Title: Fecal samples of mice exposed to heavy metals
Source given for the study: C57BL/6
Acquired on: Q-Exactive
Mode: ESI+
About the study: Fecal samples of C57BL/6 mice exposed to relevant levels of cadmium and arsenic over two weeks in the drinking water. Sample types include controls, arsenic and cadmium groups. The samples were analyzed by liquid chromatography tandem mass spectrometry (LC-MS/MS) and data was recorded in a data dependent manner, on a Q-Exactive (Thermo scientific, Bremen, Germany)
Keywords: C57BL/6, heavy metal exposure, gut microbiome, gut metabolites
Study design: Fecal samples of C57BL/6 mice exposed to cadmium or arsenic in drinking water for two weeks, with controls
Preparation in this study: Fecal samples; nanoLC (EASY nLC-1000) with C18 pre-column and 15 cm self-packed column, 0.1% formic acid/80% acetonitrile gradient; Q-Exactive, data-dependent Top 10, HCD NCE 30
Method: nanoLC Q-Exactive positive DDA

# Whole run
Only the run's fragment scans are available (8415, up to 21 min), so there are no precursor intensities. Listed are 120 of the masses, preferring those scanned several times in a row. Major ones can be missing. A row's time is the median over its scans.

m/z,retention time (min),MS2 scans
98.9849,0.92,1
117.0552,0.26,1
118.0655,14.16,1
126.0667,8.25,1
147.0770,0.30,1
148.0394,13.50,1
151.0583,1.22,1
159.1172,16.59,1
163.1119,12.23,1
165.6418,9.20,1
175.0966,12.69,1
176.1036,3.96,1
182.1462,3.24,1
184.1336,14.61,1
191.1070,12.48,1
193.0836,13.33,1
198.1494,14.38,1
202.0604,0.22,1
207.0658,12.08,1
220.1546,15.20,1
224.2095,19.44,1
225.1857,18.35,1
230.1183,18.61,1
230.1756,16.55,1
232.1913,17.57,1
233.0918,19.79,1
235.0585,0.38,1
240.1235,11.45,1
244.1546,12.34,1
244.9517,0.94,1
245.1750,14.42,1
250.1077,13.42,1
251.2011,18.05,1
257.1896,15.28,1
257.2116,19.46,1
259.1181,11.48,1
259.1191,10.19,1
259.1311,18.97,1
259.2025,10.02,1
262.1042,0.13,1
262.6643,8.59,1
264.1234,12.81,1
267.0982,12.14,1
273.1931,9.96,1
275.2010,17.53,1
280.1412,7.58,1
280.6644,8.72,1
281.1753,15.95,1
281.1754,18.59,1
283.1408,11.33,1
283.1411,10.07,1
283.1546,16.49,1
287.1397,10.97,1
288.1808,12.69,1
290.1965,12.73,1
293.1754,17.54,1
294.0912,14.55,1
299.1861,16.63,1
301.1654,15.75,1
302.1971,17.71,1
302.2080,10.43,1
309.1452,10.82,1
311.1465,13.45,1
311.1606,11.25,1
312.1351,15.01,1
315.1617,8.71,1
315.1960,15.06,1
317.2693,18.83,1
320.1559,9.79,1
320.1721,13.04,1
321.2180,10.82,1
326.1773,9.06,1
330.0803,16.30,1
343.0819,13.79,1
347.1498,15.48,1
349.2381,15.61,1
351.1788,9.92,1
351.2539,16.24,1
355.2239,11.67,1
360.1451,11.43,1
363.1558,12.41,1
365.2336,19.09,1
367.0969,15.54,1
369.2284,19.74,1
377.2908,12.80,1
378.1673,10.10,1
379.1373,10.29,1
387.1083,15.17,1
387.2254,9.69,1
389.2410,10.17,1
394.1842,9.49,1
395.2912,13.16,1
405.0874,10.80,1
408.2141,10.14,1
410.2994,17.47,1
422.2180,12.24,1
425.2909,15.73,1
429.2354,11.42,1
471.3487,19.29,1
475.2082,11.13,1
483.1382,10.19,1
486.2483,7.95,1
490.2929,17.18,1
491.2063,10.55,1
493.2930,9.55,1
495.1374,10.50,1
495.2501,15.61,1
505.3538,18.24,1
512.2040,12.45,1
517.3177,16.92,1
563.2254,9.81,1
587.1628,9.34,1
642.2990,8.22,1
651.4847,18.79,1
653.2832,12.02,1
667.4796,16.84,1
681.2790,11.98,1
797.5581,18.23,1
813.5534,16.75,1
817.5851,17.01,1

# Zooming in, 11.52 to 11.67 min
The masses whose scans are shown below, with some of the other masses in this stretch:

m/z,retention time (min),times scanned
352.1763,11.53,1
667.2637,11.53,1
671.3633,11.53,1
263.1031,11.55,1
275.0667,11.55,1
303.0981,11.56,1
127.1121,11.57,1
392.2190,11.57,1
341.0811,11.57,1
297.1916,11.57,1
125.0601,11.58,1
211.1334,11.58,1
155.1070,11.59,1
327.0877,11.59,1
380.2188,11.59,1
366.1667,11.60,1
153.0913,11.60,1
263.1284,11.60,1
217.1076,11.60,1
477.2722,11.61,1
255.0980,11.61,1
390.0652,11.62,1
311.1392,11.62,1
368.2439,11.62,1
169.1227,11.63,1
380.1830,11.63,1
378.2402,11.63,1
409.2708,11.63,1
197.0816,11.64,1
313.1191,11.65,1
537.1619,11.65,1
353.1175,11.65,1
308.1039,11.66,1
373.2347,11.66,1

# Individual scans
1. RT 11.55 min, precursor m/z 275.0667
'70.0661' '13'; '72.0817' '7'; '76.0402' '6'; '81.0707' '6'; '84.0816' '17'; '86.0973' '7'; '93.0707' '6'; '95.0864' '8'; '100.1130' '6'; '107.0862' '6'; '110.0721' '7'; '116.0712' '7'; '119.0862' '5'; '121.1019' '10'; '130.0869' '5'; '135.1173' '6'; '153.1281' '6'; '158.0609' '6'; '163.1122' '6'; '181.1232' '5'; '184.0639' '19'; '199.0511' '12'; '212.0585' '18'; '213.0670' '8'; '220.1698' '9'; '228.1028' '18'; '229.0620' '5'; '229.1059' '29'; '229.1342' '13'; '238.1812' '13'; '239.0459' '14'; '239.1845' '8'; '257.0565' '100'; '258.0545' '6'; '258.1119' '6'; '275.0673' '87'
C13H11N2O5+; most likely C13H10N2O5 as [M+H]+. No structure assigned.
Peaks:
- 275.0673 C13H11N2O5+ precursor
- 257.0565 C13H9N2O4+
- 239.0459 C13H7N2O3+
- 229.0620 C12H9N2O3+
- 213.0670 C12H9N2O2+
- 212.0585 C12H8N2O2+•
- 199.0511 C11H7N2O2+
- 184.0639 C11H8N2O+•
- 158.0609 C10H8NO+

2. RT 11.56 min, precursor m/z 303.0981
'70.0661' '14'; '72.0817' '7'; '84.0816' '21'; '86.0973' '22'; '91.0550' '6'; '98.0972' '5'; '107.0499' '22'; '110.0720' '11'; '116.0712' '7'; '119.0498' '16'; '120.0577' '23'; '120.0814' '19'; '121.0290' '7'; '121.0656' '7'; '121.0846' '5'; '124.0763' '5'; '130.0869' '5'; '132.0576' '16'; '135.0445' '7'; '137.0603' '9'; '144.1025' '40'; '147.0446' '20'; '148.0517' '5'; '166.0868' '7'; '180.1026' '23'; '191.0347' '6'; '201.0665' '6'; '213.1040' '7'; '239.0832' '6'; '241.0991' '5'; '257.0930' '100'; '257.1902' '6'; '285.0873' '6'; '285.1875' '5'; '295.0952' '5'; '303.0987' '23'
Tentative composition C15H15N2O5+.
Peaks:
- 303.0987 C15H15N2O5+ precursor
- 257.0930 C14H13N2O3+
- 241.0991 C14H13N2O2+
- 239.0832 C14H11N2O2+
- 213.1040 C13H13N2O+
- 201.0665 C11H9N2O2+
- 191.0347 C10H7O4+
- 166.0868 C9H12NO2+
- 147.0446 C9H7O2+
- 137.0603 C8H9O2+
- 135.0445 C8H7O2+
- 132.0576 C9H8O+•
- 124.0763 C7H10NO+
- 121.0656 C8H9O+
- 121.0290 C7H5O2+
- 120.0814 C8H10N+
- 120.0577 C8H8O+•
- 119.0498 C8H7O+
- 116.0712 C5H10NO2+
- 107.0499 C7H7O+
- 91.0550 C7H7+
- 84.0816 C5H10N+
- 70.0661 C4H8N+

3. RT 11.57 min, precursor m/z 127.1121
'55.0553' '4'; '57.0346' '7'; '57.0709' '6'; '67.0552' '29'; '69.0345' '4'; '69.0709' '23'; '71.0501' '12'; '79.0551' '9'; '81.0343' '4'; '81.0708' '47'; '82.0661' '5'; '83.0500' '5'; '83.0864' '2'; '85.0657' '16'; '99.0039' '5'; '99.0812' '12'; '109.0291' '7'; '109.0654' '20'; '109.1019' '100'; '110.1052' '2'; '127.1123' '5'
The ion is C8H15O+.
Peaks:
- 127.1123 C8H15O+ precursor
- 109.1019 C8H13+
- 99.0812 C6H11O+
- 85.0657 C5H9O+
- 83.0500 C5H7O+
- 81.0708 C6H9+
- 79.0551 C6H7+
- 71.0501 C4H7O+
- 69.0709 C5H9+
- 69.0345 C4H5O+
- 67.0552 C5H7+
- 57.0709 C4H9+
- 57.0346 C3H5O+

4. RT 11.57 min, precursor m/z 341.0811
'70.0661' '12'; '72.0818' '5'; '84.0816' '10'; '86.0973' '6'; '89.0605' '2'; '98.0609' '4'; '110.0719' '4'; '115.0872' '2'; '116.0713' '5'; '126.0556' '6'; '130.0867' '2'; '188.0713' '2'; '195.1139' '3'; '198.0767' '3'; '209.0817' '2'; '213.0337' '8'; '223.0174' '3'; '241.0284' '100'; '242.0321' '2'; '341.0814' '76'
Ranked ion formulas (unconfirmed): C14H17N2O6S+ 0.56. If right, neutral C14H16N2O6S, [M+H]+. If C14H17N2O6S+: peaks explained: 241.0284 C9H9N2O4S+, 213.0337 C8H9N2O3S+, 126.0556 C6H8NO2+, 116.0713 C5H10NO2+, 98.0609 C5H8NO+, 86.0973 C5H12N+, 84.0816 C5H10N+, 72.0818 C4H10N+, 70.0661 C4H8N+. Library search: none.

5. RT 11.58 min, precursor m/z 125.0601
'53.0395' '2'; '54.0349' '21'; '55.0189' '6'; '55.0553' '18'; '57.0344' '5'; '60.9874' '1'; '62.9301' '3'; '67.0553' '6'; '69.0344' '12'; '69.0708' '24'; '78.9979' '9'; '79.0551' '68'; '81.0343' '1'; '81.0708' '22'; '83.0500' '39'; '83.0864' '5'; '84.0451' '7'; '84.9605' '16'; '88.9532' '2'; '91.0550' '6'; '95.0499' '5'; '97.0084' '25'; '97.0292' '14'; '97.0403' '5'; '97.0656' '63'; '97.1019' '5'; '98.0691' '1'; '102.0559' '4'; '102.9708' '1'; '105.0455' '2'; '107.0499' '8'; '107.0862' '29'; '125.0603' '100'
The ion is C7H9O2+. Possibly formed in the source.
Peaks:
- 125.0603 C7H9O2+ precursor
- 107.0499 C7H7O+
- 97.0656 C6H9O+
- 97.0292 C5H5O2+
- 95.0499 C6H7O+
- 83.0500 C5H7O+
- 81.0708 C6H9+
- 79.0551 C6H7+
- 69.0708 C5H9+
- 69.0344 C4H5O+
- 67.0553 C5H7+
- 57.0344 C3H5O+
- 55.0553 C4H7+
- 55.0189 C3H3O+

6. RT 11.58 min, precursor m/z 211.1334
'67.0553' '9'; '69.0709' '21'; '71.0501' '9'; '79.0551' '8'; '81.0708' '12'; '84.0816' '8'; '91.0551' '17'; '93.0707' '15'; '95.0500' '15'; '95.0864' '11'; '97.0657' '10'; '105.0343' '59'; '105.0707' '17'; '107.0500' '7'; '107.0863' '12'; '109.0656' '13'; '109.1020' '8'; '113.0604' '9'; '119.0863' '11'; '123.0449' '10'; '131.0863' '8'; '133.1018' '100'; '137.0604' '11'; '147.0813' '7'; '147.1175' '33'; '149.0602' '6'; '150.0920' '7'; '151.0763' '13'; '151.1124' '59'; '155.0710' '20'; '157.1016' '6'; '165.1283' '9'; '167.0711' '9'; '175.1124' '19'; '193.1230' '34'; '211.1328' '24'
[M+H]+ of Jasmonic acid (C12H18O3); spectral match. CCC=CCC1C(=O)CCC1CC(=O)O.
Peaks:
- 211.1328 C12H19O3+ precursor
- 193.1230 C12H17O2+
- 175.1124 C12H15O+
- 165.1283 C11H17O+
- 157.1016 C12H13+
- 155.0710 C8H11O3+
- 151.1124 C10H15O+
- 151.0763 C9H11O2+
- 147.1175 C11H15+
- 137.0604 C8H9O2+
- 133.1018 C10H13+
- 131.0863 C10H11+
- 119.0863 C9H11+
- 113.0604 C6H9O2+
- 109.1020 C8H13+
- 109.0656 C7H9O+
- 107.0863 C8H11+
- 107.0500 C7H7O+
- 105.0707 C8H9+
- 97.0657 C6H9O+
- 95.0864 C7H11+
- 95.0500 C6H7O+
- 93.0707 C7H9+
- 91.0551 C7H7+
- 81.0708 C6H9+
- 79.0551 C6H7+
- 71.0501 C4H7O+
- 69.0709 C5H9+
- 67.0553 C5H7+

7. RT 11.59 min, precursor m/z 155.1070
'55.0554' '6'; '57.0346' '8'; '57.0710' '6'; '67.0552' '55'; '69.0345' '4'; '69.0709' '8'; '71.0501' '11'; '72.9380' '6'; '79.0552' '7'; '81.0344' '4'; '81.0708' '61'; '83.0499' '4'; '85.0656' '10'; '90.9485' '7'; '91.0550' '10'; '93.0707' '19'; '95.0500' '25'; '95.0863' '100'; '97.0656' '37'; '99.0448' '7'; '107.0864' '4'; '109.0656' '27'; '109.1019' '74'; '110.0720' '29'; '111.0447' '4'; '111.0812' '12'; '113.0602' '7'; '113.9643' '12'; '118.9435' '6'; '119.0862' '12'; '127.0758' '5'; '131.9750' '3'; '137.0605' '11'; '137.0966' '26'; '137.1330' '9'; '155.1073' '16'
C9H15O2+; most likely C9H14O2 as [M+H]+. No structure assigned.
Structure candidates for C9H14O2 [M+H]+, most likely first:
- 5-pent-1-enyloxolan-2-one, CCCC=CC1CCC(=O)O1 0.21
- none of these 0.79
Peaks:
- 155.1073 C9H15O2+ precursor
- 137.0966 C9H13O+
- 127.0758 C7H11O2+
- 119.0862 C9H11+
- 113.0602 C6H9O2+
- 111.0812 C7H11O+
- 111.0447 C6H7O2+
- 109.1019 C8H13+
- 109.0656 C7H9O+
- 99.0448 C5H7O2+
- 97.0656 C6H9O+
- 95.0863 C7H11+
- 95.0500 C6H7O+
- 93.0707 C7H9+
- 91.0550 C7H7+
- 85.0656 C5H9O+
- 83.0499 C5H7O+
- 81.0708 C6H9+
- 79.0552 C6H7+
- 71.0501 C4H7O+
- 69.0709 C5H9+
- 67.0552 C5H7+
- 57.0710 C4H9+
- 57.0346 C3H5O+
- 55.0554 C4H7+

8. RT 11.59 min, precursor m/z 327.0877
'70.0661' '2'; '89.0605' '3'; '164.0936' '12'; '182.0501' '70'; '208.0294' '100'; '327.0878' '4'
Tentatively CSc1nc(NC(=O)NC(C(=O)O)C(C)O)c2[nH]cnc2n1 (C11H14N6O4S, [M+H]+).
Structure candidates for C11H14N6O4S [M+H]+, most likely first:
- CSc1nc(NC(=O)NC(C(=O)O)C(C)O)c2[nH]cnc2n1 0.56
- none of these 0.44
Peaks:
- 327.0878 C11H15N6O4S+ precursor
- 208.0294 C7H6N5OS+

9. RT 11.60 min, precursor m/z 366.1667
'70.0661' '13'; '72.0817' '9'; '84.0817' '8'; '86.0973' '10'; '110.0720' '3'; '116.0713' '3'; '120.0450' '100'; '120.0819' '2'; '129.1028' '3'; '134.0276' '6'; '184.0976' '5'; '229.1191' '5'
Tentative composition C17H24N3O6+.
Peaks:
- 229.1191 C10H17N2O4+
- 184.0976 C9H14NO3+
- 120.0450 C7H6NO+
- 86.0973 C5H12N+
- 84.0817 C5H10N+
- 72.0817 C4H10N+
- 70.0661 C4H8N+

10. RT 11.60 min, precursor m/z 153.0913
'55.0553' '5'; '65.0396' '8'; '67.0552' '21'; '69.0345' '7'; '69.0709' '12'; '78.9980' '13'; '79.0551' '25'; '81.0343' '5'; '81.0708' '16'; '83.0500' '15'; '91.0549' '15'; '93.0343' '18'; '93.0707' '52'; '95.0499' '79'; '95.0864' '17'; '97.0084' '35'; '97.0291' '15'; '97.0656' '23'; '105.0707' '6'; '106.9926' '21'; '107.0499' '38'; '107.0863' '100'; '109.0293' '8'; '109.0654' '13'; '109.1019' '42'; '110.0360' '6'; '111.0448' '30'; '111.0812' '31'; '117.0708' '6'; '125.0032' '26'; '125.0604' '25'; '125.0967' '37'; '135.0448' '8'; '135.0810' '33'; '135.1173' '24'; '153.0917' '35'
The ion is C9H13O2+.
Peaks:
- 153.0917 C9H13O2+ precursor
- 135.0810 C9H11O+
- 125.0967 C8H13O+
- 125.0604 C7H9O2+
- 117.0708 C9H9+
- 111.0812 C7H11O+
- 111.0448 C6H7O2+
- 109.1019 C8H13+
- 109.0654 C7H9O+
- 109.0293 C6H5O2+
- 107.0863 C8H11+
- 107.0499 C7H7O+
- 105.0707 C8H9+
- 97.0656 C6H9O+
- 97.0291 C5H5O2+
- 95.0864 C7H11+
- 95.0499 C6H7O+
- 93.0707 C7H9+
- 93.0343 C6H5O+
- 91.0549 C7H7+
- 83.0500 C5H7O+
- 81.0708 C6H9+
- 81.0343 C5H5O+
- 79.0551 C6H7+
- 69.0709 C5H9+
- 69.0345 C4H5O+
- 67.0552 C5H7+
- 65.0396 C5H5+
- 55.0553 C4H7+

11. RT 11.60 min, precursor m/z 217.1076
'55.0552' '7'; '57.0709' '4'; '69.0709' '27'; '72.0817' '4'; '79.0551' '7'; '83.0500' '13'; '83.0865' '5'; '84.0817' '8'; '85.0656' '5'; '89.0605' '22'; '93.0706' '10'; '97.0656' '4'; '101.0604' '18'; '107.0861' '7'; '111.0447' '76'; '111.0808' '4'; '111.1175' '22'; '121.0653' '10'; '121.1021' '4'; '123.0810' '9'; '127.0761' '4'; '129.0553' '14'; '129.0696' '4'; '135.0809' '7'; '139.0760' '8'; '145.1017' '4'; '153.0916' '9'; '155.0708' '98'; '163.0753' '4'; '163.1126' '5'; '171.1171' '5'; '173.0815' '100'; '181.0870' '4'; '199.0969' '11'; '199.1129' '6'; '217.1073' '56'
The ion is C10H17O5+.
Peaks:
- 217.1073 C10H17O5+ precursor
- 199.0969 C10H15O4+
- 173.0815 C8H13O4+
- 155.0708 C8H11O3+
- 153.0916 C9H13O2+
- 139.0760 C8H11O2+
- 135.0809 C9H11O+
- 129.0553 C6H9O3+
- 127.0761 C7H11O2+
- 123.0810 C8H11O+
- 121.0653 C8H9O+
- 111.1175 C8H15+
- 111.0447 C6H7O2+
- 107.0861 C8H11+
- 101.0604 C5H9O2+
- 93.0706 C7H9+
- 89.0605 C4H9O2+
- 85.0656 C5H9O+
- 83.0865 C6H11+
- 83.0500 C5H7O+
- 79.0551 C6H7+
- 69.0709 C5H9+
- 55.0552 C4H7+

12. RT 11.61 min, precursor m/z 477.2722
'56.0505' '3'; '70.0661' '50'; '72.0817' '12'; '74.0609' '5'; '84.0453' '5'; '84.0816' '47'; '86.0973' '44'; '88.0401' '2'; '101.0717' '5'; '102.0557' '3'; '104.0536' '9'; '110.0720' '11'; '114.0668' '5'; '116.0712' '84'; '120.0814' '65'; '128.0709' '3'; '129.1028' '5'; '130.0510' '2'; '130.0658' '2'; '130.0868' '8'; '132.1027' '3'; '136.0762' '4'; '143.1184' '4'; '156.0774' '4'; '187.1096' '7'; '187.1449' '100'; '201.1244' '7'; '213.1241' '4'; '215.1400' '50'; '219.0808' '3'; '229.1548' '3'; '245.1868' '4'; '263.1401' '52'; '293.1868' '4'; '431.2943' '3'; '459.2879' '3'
C24H37N4O6+; most likely C24H36N4O6 as [M+H]+. No structure assigned.
Structure candidates for C24H36N4O6 [M+H]+, most likely first:
- CCC(C)C(NC(=O)C(N)C(C)O)C(=O)NC(Cc1ccccc1)C(=O)N1CCCC1C(=O)O (in silico) 0.19
- CC(C)CC(NC(=O)C(N)C(C)O)C(=O)NC(Cc1ccccc1)C(=O)N1CCCC1C(=O)O (in silico) 0.03
- none of these 0.78
Peaks:
- 263.1401 C14H19N2O3+
- 215.1400 C10H19N2O3+
- 201.1244 C9H17N2O3+
- 187.1449 C9H19N2O2+
- 187.1096 C8H15N2O3+
- 130.0868 C6H12NO2+
- 129.1028 C6H13N2O+
- 120.0814 C8H10N+
- 116.0712 C5H10NO2+
- 114.0668 C4H8N3O+
- 110.0720 C5H8N3+
- 101.0717 C4H9N2O+
- 86.0973 C5H12N+
- 84.0816 C5H10N+
- 84.0453 C4H6NO+
- 74.0609 C3H8NO+
- 72.0817 C4H10N+
- 70.0661 C4H8N+

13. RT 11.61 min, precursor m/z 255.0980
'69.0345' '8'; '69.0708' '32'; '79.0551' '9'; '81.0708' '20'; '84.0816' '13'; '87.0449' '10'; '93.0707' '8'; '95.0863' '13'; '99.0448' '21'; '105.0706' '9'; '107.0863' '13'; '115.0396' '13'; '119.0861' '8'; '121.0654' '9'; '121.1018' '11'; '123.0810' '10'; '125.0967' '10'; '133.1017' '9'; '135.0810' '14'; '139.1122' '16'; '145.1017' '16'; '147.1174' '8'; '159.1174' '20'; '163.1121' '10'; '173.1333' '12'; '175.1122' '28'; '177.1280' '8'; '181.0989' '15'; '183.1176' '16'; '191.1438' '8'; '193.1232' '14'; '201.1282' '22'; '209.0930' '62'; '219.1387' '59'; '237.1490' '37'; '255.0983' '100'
Tentative composition C11H15N2O5+.
Peaks:
- 255.0983 C11H15N2O5+ precursor
- 209.0930 C10H13N2O3+
- 181.0989 C9H13N2O2+
- 139.1122 C9H15O+
- 135.0810 C9H11O+
- 133.1017 C10H13+
- 125.0967 C8H13O+
- 123.0810 C8H11O+
- 121.1018 C9H13+
- 121.0654 C8H9O+
- 119.0861 C9H11+
- 115.0396 C5H7O3+
- 107.0863 C8H11+
- 105.0706 C8H9+
- 99.0448 C5H7O2+
- 95.0863 C7H11+
- 93.0707 C7H9+
- 87.0449 C4H7O2+
- 84.0816 C5H10N+
- 81.0708 C6H9+
- 79.0551 C6H7+
- 69.0708 C5H9+
- 69.0345 C4H5O+

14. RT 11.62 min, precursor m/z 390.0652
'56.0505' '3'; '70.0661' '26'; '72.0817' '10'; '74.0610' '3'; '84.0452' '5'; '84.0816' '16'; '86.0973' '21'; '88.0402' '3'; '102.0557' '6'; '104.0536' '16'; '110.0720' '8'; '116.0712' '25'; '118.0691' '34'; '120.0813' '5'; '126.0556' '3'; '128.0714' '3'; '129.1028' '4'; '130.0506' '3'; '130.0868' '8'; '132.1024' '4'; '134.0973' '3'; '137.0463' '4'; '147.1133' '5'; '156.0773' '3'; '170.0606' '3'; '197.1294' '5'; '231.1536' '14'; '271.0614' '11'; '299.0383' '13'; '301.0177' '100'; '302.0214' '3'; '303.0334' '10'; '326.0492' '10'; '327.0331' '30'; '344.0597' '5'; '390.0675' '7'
C18H16NO7S+ fits the precursor's mass; [M+H]+ of C18H15NO7S. Structure not assigned.
Peaks:
- 390.0675 C18H16NO7S+ precursor
- 344.0597 C17H14NO5S+
- 327.0331 C17H11O5S+
- 326.0492 C17H12NO4S+
- 303.0334 C15H11O5S+
- 301.0177 C15H9O5S+
- 299.0383 C16H11O4S+
- 271.0614 C15H11O5+
- 120.0813 C8H10N+
- 102.0557 C4H8NO2+
- 84.0452 C4H6NO+
- 70.0661 C4H8N+

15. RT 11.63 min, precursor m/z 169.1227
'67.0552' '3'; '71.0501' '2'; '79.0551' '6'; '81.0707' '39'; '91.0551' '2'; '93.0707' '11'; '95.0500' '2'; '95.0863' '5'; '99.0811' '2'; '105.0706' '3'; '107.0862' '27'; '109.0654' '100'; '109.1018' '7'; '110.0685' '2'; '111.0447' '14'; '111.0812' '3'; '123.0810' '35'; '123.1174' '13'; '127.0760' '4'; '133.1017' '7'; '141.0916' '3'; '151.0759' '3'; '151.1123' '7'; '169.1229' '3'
The ion is C10H17O2+.
Peaks:
- 169.1229 C10H17O2+ precursor
- 151.1123 C10H15O+
- 133.1017 C10H13+
- 127.0760 C7H11O2+
- 123.1174 C9H15+
- 123.0810 C8H11O+
- 111.0447 C6H7O2+
- 109.1018 C8H13+
- 109.0654 C7H9O+
- 107.0862 C8H11+
- 95.0863 C7H11+
- 93.0707 C7H9+
- 81.0707 C6H9+
- 79.0551 C6H7+

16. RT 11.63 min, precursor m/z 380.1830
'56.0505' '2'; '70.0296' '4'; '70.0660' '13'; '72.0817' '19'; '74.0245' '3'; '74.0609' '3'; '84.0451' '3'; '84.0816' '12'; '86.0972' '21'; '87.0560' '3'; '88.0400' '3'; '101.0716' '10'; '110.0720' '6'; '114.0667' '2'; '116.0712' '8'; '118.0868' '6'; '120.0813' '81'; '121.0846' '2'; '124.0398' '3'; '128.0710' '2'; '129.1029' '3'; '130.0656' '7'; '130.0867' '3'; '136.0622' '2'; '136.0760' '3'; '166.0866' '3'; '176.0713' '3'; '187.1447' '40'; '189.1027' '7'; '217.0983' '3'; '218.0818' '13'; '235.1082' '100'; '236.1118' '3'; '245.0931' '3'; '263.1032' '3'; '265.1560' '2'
Tentatively Asp-Phe-Val, CC(C)C(NC(=O)C(Cc1ccccc1)NC(=O)C(N)CC(=O)O)C(=O)O or a related isomer (C18H25N3O6, [M+H]+).
Structure candidates for C18H25N3O6 [M+H]+, most likely first:
- Asp-Phe-Val, CC(C)C(NC(=O)C(Cc1ccccc1)NC(=O)C(N)CC(=O)O)C(=O)O 0.41
- Phe-Asp-Val, CC(C)C(NC(=O)C(CC(=O)O)NC(=O)C(N)Cc1ccccc1)C(=O)O 0.05
- none of these 0.54
Peaks:
- 235.1082 C12H15N2O3+
- 218.0818 C12H12NO3+
- 189.1027 C11H13N2O+
- 187.1447 C9H19N2O2+
- 130.0656 C9H8N+
- 120.0813 C8H10N+
- 118.0868 C5H12NO2+
- 116.0712 C5H10NO2+
- 110.0720 C5H8N3+
- 101.0716 C4H9N2O+
- 86.0972 C5H12N+
- 84.0816 C5H10N+
- 72.0817 C4H10N+
- 70.0660 C4H8N+

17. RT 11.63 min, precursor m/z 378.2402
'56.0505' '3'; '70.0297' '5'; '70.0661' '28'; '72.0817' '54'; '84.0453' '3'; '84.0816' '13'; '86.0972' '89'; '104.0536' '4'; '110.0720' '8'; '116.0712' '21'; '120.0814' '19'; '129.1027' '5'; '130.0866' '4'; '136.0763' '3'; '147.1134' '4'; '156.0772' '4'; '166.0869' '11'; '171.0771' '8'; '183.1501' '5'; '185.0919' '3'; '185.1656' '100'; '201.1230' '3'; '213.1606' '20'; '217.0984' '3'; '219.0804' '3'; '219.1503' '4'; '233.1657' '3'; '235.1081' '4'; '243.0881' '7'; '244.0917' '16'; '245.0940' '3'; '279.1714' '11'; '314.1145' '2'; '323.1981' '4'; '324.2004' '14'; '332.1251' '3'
Tentatively Leu-Val-Phe, CC(C)CC(N)C(=O)NC(C(=O)NC(Cc1ccccc1)C(=O)O)C(C)C or a related isomer (C20H31N3O4, [M+H]+).
Structure candidates for C20H31N3O4 [M+H]+, most likely first:
- Leu-Val-Phe, CC(C)CC(N)C(=O)NC(C(=O)NC(Cc1ccccc1)C(=O)O)C(C)C 0.09
- Ile-Val-Phe, CCC(C)C(N)C(=O)NC(C(=O)NC(Cc1ccccc1)C(=O)O)C(C)C 0.09
- Val-Ile-Phe, CCC(C)C(NC(=O)C(N)C(C)C)C(=O)NC(Cc1ccccc1)C(=O)O 0.03
- none of these 0.79
Peaks:
- 323.1981 C17H27N2O4+
- 279.1714 C15H23N2O3+
- 235.1081 C12H15N2O3+
- 213.1606 C11H21N2O2+
- 185.1656 C10H21N2O+
- 183.1501 C10H19N2O+
- 171.0771 C7H11N2O3+
- 166.0869 C9H12NO2+
- 130.0866 C6H12NO2+
- 129.1027 C6H13N2O+
- 120.0814 C8H10N+
- 116.0712 C5H10NO2+
- 110.0720 C5H8N3+
- 86.0972 C5H12N+
- 84.0816 C5H10N+
- 72.0817 C4H10N+
- 70.0661 C4H8N+
- 70.0297 C3H4NO+

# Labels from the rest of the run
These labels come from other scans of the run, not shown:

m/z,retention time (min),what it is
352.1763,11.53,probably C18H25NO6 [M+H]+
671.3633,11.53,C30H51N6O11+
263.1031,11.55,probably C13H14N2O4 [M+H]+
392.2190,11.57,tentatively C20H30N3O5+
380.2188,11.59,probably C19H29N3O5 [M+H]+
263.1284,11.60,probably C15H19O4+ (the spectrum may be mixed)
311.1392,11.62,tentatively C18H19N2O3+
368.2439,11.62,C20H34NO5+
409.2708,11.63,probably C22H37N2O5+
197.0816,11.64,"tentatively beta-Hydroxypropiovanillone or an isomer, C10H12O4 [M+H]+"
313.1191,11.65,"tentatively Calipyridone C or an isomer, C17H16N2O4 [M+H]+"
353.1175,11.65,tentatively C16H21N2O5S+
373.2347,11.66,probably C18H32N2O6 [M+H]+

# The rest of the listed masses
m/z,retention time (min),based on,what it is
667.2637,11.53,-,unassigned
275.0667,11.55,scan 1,probably C13H10N2O5 [M+H]+
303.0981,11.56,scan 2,tentatively C15H15N2O5+
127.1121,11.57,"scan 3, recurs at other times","C8H15O+ (perhaps background, or a peak's tail)"
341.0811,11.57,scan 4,unassigned
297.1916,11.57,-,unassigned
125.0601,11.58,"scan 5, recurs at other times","C7H9O2+ (perhaps background, or a peak's tail)"
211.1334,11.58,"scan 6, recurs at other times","putatively Jasmonic acid, C12H18O3 [M+H]+ (perhaps background, or a peak's tail)"
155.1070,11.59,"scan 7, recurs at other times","probably C9H14O2 [M+H]+ (perhaps background, or a peak's tail)"
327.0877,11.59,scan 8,"tentatively CSc1nc(NC(=O)NC(C(=O)O)C(C)O)c2[nH]cnc2n1, C11H14N6O4S [M+H]+"
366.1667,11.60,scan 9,tentatively C17H24N3O6+
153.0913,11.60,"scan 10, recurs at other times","C9H13O2+ (perhaps background, or a peak's tail)"
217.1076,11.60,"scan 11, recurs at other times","C10H17O5+ (perhaps background, or a peak's tail)"
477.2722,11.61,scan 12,probably C24H36N4O6 [M+H]+
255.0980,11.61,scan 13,tentatively C11H15N2O5+
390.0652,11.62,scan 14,probably C18H15NO7S [M+H]+
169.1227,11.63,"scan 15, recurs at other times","C10H17O2+ (perhaps background, or a peak's tail)"
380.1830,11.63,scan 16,"tentatively Asp-Phe-Val or an isomer, C18H25N3O6 [M+H]+"
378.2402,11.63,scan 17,"tentatively Leu-Val-Phe or an isomer, C20H31N3O4 [M+H]+"
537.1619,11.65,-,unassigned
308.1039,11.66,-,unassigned